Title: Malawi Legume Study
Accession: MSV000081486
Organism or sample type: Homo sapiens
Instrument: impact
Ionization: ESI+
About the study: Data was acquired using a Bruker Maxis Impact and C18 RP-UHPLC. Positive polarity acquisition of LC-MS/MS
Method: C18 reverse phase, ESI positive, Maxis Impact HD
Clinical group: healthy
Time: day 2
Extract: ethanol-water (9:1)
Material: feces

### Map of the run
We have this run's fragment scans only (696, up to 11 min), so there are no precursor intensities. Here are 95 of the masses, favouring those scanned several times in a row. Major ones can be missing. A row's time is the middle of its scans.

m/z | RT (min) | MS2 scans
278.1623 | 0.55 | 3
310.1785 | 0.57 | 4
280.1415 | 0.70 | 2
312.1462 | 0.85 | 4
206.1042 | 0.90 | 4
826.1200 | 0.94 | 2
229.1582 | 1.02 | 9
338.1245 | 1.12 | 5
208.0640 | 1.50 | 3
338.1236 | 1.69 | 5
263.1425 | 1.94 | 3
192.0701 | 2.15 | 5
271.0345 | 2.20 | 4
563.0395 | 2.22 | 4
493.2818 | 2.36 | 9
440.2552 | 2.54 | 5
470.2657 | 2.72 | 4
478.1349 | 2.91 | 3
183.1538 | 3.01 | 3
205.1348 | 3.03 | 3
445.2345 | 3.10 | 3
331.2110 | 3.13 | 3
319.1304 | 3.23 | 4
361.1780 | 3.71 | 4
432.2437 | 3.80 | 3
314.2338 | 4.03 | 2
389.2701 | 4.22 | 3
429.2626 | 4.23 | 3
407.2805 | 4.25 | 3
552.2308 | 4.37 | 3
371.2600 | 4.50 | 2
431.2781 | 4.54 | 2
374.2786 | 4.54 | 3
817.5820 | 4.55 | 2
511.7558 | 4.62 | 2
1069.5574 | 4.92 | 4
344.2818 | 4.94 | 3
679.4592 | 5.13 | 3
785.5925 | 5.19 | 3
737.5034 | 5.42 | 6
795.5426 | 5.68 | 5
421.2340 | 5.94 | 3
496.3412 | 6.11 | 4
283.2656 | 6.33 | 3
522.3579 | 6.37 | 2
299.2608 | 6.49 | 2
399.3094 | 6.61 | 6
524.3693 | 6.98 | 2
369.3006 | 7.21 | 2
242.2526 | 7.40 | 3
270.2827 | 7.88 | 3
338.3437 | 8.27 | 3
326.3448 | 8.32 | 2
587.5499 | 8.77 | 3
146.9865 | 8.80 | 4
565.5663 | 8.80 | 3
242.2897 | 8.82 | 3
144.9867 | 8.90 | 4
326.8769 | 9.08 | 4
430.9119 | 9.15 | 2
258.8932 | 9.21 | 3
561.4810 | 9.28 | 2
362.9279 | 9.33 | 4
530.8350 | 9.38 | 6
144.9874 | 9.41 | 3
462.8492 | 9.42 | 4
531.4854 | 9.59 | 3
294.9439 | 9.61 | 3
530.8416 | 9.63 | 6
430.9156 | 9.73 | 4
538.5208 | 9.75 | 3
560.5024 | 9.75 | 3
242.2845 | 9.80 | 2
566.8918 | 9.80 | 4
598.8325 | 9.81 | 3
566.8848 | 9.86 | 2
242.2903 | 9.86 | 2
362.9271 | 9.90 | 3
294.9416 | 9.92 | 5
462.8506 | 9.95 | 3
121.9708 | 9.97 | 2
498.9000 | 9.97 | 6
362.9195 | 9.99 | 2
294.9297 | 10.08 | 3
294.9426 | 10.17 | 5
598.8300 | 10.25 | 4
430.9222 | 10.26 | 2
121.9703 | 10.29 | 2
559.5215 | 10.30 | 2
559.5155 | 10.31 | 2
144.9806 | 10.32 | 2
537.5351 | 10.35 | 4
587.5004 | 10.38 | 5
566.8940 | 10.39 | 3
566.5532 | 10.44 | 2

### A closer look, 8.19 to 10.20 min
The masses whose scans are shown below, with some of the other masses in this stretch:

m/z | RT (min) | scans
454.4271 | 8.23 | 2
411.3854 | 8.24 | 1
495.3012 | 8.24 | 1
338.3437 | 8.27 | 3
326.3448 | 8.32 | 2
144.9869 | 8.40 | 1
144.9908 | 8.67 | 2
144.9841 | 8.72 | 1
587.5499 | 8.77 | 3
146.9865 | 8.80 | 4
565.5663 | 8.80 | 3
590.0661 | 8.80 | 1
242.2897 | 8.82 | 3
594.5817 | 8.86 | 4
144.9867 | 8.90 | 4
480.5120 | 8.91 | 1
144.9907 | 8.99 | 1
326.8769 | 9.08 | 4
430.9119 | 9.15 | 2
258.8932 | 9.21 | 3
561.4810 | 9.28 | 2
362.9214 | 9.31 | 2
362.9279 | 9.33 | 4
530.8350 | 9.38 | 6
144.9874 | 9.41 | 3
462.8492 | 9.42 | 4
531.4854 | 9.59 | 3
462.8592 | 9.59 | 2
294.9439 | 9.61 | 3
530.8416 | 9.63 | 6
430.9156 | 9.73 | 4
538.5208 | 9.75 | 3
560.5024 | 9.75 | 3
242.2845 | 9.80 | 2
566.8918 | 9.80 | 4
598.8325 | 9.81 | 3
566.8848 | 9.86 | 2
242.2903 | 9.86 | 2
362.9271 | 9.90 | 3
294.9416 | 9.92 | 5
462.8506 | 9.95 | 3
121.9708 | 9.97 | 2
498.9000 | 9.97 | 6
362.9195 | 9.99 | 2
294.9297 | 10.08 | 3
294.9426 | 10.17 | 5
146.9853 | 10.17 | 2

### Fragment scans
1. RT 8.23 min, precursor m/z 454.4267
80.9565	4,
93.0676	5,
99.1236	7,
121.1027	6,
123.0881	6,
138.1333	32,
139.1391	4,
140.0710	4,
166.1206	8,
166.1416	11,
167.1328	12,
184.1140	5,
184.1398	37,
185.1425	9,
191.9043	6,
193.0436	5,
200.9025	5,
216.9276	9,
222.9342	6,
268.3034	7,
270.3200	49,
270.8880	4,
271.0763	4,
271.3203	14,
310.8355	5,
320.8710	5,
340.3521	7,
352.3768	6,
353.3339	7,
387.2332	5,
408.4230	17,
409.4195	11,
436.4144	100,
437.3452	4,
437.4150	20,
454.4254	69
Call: The ion is C28H56NO3+. This scan alone may not settle the call.

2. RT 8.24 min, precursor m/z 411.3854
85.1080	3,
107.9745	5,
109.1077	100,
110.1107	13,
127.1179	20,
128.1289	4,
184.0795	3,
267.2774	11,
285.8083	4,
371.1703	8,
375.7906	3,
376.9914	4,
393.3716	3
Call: The ion is C26H51O3+. This scan alone may not settle the call. Much of the strong signal is not assigned to this ion.

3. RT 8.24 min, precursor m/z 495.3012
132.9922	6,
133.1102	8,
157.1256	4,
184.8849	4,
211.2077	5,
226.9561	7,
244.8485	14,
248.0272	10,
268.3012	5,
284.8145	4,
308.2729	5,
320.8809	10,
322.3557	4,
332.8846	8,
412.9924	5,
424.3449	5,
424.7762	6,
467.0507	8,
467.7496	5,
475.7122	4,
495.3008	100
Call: The ion is C29H45NaO3P+. Another ion of the same compound would help confirm this.

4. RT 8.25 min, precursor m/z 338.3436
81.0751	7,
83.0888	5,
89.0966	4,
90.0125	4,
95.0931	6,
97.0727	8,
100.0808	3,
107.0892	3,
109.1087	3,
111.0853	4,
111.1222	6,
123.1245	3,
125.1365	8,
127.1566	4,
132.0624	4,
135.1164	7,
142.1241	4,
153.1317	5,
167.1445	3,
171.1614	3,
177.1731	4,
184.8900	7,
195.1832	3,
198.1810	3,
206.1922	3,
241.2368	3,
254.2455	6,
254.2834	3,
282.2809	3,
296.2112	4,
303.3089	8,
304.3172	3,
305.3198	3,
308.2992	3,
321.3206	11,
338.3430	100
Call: The ion is C22H44NO+. This scan alone may not settle the call.

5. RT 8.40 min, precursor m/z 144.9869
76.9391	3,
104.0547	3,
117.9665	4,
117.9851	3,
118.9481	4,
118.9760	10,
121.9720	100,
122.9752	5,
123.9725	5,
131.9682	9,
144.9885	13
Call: Reads as inorganic or metal-containing ion. (p = 0.80)

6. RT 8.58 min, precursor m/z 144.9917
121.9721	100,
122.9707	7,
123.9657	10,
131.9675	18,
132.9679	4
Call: Reads as inorganic or metal-containing ion. (p = 0.80)

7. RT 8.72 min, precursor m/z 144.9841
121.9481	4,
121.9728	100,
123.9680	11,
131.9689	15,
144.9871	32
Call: Ion formula probably C5H2N2NaS+. This scan alone may not settle the call. Much of the strong signal is not assigned to this ion.

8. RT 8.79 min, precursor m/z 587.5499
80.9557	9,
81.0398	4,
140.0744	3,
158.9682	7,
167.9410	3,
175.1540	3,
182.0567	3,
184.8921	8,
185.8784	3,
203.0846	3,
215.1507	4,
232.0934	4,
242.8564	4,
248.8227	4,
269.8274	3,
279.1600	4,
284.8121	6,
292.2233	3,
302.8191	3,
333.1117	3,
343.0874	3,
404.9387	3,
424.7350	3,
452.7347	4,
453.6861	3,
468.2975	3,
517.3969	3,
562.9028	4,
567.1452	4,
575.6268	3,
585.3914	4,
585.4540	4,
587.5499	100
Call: Ion formula probably C36H72N2NaO2+. Another ion of the same compound would help confirm this.

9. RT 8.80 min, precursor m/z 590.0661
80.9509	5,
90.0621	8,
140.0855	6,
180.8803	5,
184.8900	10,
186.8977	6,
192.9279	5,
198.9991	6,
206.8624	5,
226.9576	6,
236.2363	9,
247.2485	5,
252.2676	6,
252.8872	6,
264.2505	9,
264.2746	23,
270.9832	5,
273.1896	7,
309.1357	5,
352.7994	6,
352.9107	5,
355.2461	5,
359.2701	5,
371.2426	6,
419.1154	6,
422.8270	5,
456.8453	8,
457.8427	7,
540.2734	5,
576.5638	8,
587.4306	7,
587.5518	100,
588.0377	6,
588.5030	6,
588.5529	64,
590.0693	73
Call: Reads as inorganic or metal-containing ion. This scan alone may not settle the call. (p = 0.78)

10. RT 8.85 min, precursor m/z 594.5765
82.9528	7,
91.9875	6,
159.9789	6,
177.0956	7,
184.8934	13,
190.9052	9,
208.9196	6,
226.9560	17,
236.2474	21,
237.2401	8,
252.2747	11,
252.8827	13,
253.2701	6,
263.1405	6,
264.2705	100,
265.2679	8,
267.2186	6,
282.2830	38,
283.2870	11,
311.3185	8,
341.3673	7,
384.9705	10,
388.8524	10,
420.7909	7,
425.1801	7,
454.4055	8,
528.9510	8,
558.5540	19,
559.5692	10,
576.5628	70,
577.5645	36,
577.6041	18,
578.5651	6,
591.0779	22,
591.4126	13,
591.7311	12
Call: Neutral losses: H2O to 576.5628, 2 H2O to 558.5540.

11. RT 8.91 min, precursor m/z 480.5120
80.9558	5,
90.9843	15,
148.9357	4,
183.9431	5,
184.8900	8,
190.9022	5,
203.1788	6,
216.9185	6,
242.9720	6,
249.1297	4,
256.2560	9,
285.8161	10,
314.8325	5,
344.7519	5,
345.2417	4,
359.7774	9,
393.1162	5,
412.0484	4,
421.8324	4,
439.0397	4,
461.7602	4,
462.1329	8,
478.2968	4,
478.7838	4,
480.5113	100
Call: Ion formula probably C32H66NO+. This scan alone may not settle the call.

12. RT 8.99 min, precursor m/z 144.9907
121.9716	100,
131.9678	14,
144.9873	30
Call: Reads as inorganic or metal-containing ion. (p = 0.80)

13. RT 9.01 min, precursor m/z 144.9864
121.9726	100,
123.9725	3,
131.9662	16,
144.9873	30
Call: Reads as inorganic or metal-containing ion. This scan alone may not settle the call. (p = 0.75)

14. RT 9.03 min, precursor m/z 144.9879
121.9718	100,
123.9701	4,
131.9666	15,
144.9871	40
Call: Reads as inorganic or metal-containing ion. (p = 0.80)

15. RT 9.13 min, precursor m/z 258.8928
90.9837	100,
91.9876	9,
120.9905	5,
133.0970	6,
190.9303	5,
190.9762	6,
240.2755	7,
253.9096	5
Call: Ion formula probably C4HClKN4OS2+. This scan alone may not settle the call. (p = 0.56)

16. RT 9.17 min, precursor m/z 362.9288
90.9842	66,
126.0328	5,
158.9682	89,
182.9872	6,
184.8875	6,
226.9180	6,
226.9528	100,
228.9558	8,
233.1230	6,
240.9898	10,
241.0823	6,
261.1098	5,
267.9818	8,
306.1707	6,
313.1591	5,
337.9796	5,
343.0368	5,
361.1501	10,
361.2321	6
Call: Reads as salt cluster ion. (p = 0.80)

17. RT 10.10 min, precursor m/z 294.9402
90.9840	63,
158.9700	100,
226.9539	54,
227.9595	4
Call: Reads as salt cluster ion. (p = 0.80)

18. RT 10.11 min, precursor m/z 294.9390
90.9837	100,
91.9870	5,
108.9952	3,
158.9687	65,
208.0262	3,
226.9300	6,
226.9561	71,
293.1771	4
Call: Reads as salt cluster ion. (p = 0.80)

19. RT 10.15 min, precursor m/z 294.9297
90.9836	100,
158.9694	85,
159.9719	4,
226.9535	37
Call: Reads as inorganic or metal-containing ion. This scan alone may not settle the call. (p = 0.68)

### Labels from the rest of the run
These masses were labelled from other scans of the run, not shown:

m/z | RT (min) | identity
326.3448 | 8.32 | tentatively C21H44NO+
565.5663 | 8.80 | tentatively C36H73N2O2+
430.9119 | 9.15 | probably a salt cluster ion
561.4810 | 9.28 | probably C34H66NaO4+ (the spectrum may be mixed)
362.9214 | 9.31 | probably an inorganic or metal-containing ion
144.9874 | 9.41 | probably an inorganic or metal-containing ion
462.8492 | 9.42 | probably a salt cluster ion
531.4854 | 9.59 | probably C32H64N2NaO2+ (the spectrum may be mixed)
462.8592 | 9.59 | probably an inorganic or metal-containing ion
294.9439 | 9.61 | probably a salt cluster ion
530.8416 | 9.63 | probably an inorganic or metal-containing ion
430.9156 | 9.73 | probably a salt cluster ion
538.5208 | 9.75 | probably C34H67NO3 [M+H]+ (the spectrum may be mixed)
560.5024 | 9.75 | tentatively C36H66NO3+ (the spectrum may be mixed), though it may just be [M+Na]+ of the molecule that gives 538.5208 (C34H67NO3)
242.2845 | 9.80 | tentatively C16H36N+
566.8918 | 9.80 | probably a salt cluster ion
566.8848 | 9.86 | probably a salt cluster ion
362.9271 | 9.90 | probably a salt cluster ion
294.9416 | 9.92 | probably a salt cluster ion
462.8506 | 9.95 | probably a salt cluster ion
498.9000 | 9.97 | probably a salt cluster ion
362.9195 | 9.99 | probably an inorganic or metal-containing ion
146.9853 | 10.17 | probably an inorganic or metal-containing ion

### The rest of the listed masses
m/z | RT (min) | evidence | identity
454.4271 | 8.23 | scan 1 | probably C28H56NO3+
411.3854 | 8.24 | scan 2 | probably C26H51O3+ (the spectrum may be mixed)
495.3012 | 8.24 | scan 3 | probably C29H45NaO3P+
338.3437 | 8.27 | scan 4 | probably C22H44NO+
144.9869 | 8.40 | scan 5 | probably an inorganic or metal-containing ion
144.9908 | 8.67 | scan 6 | probably an inorganic or metal-containing ion
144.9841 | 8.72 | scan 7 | tentatively C5H2N2NaS+ (the spectrum may be mixed)
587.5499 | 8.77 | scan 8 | tentatively C36H72N2NaO2+
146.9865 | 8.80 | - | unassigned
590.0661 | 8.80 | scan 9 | probably an inorganic or metal-containing ion
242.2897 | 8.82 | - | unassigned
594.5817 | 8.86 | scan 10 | unassigned
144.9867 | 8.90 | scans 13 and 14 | probably an inorganic or metal-containing ion
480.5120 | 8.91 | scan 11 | tentatively C32H66NO+
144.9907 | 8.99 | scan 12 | probably an inorganic or metal-containing ion
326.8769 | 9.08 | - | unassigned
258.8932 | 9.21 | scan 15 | tentatively C4HClKN4OS2+
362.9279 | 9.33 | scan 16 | probably a salt cluster ion
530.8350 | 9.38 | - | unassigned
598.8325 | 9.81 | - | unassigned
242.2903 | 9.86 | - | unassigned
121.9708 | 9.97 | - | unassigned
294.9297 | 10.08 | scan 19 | probably an inorganic or metal-containing ion
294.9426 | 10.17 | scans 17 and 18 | probably a salt cluster ion